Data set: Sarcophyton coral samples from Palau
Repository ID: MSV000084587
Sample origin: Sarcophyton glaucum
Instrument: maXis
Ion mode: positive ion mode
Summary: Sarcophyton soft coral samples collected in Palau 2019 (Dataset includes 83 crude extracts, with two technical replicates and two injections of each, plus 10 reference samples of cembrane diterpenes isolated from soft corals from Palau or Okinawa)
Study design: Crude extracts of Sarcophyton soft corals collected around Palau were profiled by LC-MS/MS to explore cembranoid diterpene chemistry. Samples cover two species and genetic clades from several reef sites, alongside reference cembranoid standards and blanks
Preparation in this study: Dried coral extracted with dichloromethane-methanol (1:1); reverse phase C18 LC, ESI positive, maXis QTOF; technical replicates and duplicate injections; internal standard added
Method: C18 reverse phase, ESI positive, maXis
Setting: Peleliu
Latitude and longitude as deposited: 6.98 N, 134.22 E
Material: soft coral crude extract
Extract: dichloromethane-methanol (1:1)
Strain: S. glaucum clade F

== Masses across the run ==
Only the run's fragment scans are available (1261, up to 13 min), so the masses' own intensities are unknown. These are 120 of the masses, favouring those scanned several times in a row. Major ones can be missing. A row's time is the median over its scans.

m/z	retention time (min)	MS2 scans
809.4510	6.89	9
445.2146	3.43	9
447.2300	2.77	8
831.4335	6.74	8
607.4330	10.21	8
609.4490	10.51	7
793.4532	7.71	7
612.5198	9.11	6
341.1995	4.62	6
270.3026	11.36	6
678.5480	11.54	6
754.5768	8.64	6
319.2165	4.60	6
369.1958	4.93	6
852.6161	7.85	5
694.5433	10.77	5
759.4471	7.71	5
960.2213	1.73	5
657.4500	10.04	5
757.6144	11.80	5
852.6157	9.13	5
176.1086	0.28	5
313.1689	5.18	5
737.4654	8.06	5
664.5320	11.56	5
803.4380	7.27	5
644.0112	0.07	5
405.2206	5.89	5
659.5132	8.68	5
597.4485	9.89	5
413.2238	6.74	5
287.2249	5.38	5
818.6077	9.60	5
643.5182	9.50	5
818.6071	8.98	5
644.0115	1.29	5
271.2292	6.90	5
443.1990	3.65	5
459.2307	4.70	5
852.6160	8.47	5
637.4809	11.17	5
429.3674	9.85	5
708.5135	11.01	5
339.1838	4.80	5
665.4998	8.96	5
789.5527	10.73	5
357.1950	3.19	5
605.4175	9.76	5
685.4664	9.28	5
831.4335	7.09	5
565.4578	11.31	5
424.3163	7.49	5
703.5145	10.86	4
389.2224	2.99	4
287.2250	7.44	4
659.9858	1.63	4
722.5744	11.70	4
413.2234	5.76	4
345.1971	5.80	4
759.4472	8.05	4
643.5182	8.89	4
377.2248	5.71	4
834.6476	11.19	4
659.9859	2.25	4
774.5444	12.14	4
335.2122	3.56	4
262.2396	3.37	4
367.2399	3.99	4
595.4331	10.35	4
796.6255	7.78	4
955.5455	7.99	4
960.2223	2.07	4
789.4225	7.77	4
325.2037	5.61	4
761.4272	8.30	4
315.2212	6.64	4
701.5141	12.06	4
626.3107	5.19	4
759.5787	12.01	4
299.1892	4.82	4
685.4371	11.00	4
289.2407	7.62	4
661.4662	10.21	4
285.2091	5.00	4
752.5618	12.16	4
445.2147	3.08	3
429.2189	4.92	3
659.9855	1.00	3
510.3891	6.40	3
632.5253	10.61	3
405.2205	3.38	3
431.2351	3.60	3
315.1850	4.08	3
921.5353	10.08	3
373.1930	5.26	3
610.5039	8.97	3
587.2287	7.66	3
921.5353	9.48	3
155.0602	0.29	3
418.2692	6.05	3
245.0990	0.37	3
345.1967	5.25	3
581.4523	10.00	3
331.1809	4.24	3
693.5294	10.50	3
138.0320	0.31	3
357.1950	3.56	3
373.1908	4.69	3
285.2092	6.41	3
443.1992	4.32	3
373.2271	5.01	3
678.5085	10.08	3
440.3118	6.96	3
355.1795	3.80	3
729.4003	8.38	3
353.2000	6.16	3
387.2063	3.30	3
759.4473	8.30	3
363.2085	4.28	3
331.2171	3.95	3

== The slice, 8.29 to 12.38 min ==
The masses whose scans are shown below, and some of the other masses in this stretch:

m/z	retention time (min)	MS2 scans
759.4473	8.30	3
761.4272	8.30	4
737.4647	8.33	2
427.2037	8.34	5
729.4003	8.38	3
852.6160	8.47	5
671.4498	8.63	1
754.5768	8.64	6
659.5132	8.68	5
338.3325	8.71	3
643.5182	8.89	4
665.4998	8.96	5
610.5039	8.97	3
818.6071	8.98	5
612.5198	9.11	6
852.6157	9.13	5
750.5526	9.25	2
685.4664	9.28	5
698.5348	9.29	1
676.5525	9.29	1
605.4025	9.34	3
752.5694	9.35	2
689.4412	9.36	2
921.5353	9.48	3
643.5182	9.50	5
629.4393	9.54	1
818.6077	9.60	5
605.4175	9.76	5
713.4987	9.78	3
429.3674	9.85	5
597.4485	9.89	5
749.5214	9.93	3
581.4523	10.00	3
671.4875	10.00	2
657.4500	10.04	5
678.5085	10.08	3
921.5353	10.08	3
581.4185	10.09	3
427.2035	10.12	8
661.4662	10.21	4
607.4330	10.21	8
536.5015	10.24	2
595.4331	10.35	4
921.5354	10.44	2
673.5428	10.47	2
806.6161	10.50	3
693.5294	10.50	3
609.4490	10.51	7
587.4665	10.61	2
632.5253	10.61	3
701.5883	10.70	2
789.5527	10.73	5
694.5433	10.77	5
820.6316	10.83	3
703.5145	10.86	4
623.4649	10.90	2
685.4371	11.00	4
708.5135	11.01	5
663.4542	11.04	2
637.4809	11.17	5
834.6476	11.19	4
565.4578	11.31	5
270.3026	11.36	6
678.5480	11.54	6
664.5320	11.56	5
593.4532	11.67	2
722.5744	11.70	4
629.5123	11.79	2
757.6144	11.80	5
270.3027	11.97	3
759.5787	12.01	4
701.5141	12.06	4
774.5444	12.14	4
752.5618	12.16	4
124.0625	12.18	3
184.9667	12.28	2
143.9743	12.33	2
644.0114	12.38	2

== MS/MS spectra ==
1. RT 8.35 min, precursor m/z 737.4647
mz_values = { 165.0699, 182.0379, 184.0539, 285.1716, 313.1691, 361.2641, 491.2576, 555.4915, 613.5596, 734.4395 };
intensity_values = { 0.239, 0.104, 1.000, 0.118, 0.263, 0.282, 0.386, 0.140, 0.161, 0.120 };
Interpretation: No annotation.

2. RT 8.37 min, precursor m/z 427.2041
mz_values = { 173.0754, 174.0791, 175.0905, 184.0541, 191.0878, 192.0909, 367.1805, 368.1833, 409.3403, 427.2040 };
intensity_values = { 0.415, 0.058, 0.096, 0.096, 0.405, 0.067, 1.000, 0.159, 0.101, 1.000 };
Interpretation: Best ion formula, uncertain: C24H28FN2O4+. A better scan would help confirm this. Estimated probability 0.79.
Peak formulas, by exact mass: 427.2040 = C24H28FN2O4+ (precursor); 367.1805 = C22H24FN2O2+ (loss of C2H4O2); 173.0754 = C12H10F+

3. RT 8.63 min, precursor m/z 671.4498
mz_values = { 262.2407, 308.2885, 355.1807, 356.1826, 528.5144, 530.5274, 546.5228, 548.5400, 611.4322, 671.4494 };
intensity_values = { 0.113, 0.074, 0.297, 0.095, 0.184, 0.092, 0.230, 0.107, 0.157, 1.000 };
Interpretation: Not annotated.

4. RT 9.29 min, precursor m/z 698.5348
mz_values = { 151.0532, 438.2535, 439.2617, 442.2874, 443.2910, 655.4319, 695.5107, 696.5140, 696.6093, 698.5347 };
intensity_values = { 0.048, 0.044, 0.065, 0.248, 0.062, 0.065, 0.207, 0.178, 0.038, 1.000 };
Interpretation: Best ion formula, uncertain: C41H73NNaO6+. This ion alone may not settle the call.

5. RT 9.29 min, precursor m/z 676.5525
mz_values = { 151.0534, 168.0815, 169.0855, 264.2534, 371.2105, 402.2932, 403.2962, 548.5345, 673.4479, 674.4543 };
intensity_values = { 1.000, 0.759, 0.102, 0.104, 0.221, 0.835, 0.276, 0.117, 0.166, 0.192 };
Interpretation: Best ion formula, uncertain: C41H74NO6+.

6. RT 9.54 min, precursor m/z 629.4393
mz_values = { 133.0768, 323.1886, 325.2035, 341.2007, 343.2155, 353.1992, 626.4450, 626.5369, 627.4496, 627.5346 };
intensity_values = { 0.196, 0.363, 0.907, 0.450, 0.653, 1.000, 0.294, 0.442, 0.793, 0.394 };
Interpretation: No confident match or formula.

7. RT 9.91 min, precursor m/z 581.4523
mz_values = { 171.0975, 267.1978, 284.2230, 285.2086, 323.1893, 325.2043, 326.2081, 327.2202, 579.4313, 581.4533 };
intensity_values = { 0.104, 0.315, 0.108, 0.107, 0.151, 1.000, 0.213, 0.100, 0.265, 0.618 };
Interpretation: No annotation.

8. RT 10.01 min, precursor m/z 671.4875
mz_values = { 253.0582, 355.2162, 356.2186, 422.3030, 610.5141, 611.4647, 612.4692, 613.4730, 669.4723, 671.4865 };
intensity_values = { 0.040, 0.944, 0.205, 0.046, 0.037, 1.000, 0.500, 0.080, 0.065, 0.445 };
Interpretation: [M+Na]+ of C39H68O7; a weak lead is Uvaricin, CCCCCCCCCCC(OC(C)=O)C1CCC(C2CCC(C(O)CCCCCCCCCCCCC3=CC(C)OC3=O)O2)O1 or something close to it.

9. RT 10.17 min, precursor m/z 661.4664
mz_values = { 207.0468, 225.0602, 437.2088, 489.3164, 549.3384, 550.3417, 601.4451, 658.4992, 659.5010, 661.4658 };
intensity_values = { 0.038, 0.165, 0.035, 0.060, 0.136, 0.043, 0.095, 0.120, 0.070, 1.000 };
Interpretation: Best ion formula, uncertain: C37H66NaO8+. Estimated probability 0.59.
Peak formulas, by exact mass: 661.4658 = C37H66NaO8+ (precursor); 549.3384 = C29H50NaO8+ (loss of C8H16); 225.0602 = C7H13O8+; 207.0468 = C5H12NaO7+

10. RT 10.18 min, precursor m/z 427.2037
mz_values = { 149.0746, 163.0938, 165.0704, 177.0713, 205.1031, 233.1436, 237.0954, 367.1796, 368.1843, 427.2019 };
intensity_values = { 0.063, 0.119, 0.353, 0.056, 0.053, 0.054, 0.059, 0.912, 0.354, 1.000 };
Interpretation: By mass alone: 165.0704 C13H9+.

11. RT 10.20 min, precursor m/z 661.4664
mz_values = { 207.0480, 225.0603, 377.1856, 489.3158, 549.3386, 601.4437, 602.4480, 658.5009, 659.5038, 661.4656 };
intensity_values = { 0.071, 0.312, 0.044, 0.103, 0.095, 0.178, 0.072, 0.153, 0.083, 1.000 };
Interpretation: Best ion formula, uncertain: C37H66NaO8+. Estimated probability 0.59.
Peak formulas, by exact mass: 661.4656 = C37H66NaO8+ (precursor); 601.4437 = C35H62NaO6+ (loss of C2H4O2); 549.3386 = C29H50NaO8+ (loss of C8H16); 225.0603 = C7H13O8+; 207.0480 = C5H12NaO7+

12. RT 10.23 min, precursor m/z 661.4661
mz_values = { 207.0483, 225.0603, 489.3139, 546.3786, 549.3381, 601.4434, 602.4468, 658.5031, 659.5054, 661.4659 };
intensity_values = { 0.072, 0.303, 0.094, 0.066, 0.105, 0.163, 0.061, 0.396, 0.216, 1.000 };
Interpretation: Best ion formula, uncertain: C37H66NaO8+.

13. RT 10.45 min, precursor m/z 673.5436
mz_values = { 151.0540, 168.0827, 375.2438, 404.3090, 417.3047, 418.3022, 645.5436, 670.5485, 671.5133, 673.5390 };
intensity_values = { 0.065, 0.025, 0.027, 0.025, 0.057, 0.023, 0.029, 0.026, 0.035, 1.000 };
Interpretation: Best ion formula, uncertain: C42H73O6+. A better scan would help confirm this.

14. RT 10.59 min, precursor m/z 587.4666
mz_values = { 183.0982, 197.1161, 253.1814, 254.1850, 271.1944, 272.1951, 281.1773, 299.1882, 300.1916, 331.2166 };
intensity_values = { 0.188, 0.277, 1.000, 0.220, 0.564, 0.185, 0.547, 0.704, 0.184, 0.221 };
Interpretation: Unknown.

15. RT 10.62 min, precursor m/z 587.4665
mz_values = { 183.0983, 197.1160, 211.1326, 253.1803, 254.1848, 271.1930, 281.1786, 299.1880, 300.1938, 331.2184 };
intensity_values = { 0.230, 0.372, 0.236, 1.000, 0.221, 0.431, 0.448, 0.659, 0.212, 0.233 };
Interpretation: No confident match or formula.

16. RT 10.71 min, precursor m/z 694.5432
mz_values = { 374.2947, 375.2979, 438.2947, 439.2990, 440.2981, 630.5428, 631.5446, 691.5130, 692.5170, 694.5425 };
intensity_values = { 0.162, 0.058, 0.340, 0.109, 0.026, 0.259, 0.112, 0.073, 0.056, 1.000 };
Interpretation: Likely inorganic or metal-containing ion. A better scan would help confirm this. Estimated probability 0.72.

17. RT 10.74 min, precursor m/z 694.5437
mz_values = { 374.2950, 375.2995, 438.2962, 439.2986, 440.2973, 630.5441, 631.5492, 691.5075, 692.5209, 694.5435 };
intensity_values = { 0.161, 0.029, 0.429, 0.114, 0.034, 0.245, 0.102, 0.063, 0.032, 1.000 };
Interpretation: Likely inorganic or metal-containing ion. A better scan would help confirm this. Estimated probability 0.78.

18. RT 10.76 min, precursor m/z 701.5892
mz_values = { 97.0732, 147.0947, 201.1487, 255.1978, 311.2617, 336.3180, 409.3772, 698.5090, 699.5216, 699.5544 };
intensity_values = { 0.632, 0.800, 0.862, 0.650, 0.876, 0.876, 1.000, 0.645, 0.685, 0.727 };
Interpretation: Not annotated.

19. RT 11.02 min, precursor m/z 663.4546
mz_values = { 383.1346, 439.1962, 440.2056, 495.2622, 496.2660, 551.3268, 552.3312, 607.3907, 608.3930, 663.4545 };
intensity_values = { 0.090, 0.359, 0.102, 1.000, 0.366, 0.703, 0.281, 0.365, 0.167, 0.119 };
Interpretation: Composition C42H64O4P+; not identified further. A better scan would help confirm this.

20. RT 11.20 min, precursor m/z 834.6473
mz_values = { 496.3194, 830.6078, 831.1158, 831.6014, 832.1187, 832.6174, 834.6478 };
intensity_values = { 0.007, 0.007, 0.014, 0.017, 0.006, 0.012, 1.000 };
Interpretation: Best ion formula, uncertain: C47H89NNaO9+. This ion alone may not settle the call.

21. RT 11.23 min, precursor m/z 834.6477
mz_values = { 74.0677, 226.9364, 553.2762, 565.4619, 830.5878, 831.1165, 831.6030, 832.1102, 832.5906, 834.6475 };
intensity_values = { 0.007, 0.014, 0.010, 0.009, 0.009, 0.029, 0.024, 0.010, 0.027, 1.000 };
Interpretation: Best ion formula, uncertain: C47H89NNaO9+. This ion alone may not settle the call.

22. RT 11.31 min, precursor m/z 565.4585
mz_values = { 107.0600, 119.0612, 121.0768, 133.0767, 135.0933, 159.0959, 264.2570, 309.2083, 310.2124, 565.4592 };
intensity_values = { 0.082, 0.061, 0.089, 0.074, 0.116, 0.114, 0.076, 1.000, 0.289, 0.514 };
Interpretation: By mass alone: 107.0600 C6H7N2+.

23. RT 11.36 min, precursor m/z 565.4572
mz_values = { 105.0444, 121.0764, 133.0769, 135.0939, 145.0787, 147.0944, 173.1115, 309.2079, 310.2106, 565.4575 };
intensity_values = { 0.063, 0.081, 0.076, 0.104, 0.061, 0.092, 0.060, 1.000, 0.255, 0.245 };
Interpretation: By mass alone: 121.0764 C7H9N2+, 105.0444 C6H5N2+.

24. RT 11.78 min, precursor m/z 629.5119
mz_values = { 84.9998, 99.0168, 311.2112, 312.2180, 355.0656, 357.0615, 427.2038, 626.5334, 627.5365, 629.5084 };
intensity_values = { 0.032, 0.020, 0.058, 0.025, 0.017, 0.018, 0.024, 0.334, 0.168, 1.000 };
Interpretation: Likely inorganic or metal-containing ion. Estimated probability 0.80.

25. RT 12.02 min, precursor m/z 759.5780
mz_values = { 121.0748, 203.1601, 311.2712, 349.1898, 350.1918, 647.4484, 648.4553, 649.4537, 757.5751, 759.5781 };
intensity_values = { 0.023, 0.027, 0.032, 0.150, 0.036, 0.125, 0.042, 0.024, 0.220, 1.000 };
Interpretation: Unknown.

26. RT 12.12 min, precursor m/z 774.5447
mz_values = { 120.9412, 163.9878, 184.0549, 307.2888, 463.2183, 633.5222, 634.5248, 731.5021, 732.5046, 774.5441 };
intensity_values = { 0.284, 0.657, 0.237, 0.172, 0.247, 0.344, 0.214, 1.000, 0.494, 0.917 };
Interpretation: Best ion formula, uncertain: C43H78NNaO7P+. This ion alone may not settle the call.

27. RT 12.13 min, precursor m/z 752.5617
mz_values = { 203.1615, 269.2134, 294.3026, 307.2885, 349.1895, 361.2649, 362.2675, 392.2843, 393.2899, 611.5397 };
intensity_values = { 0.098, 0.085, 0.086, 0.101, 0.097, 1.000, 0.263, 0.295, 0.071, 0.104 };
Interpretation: Composition C43H79NO7P+; not identified further. Estimated probability 0.95. Class: Glycerophospholipids. A better scan would help confirm this.
Peak formulas, by exact mass: 611.5397 = C41H71O3+ (loss of C2H8NO4P)

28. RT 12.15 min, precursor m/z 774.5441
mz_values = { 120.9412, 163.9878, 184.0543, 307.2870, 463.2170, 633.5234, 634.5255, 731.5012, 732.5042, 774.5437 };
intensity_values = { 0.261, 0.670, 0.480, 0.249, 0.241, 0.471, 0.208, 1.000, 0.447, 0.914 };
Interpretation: Tentatively the lipid PE O-38:5 (C43H78NO7P, [M+Na]+). This ion alone may not settle the call. Estimated probability 0.65.
Peak formulas, by exact mass: 774.5437 = C43H78NNaO7P+ (precursor); 731.5012 = C41H73NaO7P+ (loss of C2H5N)

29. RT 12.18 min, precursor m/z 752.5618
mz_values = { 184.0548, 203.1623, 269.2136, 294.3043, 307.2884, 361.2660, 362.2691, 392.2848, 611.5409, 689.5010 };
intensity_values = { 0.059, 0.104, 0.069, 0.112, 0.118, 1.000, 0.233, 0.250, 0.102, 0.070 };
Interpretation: Comes out with scan 28, and the two masses fit one molecule, C43H78NO7P, as [M+Na]+ there and [M+H]+ here. So this ion is probably C43H79NO7P+.
Peak formulas, by exact mass: 611.5409 = C41H71O3+ (loss of C2H8NO4P)

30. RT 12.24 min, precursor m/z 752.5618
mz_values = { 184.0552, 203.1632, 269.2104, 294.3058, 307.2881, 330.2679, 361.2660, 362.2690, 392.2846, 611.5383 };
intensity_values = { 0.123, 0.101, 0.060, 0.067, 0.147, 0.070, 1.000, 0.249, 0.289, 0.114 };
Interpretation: Appears at about the same time as scan 28, and together they fit one molecule, C43H78NO7P, as [M+Na]+ there and [M+H]+ here. The ion is then C43H79NO7P+.
Peak formulas, by exact mass: 611.5383 = C41H71O3+ (loss of C2H8NO4P); 269.2104 = C16H29O3+; 203.1632 = C11H23O3+

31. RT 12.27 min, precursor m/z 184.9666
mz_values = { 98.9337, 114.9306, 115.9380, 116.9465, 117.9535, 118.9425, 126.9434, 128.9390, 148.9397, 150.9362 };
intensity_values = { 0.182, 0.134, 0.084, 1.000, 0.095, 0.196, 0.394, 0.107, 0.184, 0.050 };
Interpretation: Likely inorganic or metal-containing ion. Estimated probability 0.80.

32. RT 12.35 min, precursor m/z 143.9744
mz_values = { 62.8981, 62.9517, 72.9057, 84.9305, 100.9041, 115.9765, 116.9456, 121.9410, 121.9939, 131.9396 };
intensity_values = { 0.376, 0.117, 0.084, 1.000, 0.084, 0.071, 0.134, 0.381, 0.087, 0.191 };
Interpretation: Likely inorganic or metal-containing ion. Estimated probability 0.80.

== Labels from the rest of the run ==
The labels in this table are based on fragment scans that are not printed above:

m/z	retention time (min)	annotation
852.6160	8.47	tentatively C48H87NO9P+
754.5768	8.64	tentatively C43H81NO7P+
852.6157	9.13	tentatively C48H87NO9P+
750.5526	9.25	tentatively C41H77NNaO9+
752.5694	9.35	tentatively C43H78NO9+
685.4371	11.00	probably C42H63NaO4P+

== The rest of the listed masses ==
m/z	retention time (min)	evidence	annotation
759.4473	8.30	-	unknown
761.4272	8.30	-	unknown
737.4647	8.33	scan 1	unknown
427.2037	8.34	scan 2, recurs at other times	tentatively C24H28FN2O4+ (perhaps background, or a peak's tail)
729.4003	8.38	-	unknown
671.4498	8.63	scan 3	unknown
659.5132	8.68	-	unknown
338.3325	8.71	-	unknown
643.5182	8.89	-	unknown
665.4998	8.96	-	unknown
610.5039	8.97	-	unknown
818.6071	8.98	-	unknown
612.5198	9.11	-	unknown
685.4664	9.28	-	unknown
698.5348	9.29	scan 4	tentatively C41H73NNaO6+
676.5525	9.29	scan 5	tentatively C41H74NO6+
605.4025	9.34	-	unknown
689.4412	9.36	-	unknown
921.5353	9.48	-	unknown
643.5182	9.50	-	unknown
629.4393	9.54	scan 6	unknown
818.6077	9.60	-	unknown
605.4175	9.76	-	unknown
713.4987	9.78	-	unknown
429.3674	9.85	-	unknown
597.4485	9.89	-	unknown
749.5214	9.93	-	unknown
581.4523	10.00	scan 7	unknown
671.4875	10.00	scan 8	tentatively Uvaricin or an isomer, C39H68O7 [M+Na]+
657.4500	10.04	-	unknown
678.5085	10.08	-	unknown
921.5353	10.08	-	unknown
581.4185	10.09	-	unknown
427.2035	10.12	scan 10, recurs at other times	unknown (perhaps background, or a peak's tail)
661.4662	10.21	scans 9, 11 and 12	tentatively C37H66NaO8+
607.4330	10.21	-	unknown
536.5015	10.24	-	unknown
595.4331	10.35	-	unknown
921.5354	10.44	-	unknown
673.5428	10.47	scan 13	tentatively C42H73O6+
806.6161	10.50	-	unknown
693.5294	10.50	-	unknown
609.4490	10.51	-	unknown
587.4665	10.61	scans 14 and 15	unknown
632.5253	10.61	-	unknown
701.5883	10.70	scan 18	unknown
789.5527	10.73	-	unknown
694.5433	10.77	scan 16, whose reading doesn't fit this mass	unknown
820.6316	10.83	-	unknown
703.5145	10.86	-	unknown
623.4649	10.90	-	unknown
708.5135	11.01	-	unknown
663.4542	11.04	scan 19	probably C42H64O4P+
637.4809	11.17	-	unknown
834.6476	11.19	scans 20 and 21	tentatively C47H89NNaO9+
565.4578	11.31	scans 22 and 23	unknown
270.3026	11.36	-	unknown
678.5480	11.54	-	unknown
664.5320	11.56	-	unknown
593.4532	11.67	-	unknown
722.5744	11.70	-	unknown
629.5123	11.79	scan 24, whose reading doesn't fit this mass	unknown
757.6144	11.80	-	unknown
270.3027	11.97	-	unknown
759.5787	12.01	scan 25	unknown
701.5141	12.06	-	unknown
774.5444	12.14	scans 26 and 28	tentatively PE O-38:5, C43H78NO7P [M+Na]+
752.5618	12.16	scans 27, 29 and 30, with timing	probably [M+H]+ of the molecule that gives 774.5444 (tentatively PE O-38:5)
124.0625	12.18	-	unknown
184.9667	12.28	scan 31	probably an inorganic or metal-containing ion
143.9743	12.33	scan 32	probably an inorganic or metal-containing ion
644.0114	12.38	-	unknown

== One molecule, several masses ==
- At 12.14 min, 2 masses probably come from one molecule, tentatively PE O-38:5 (C43H78NO7P): 774.5444 [M+Na]+ and 752.5618 [M+H]+.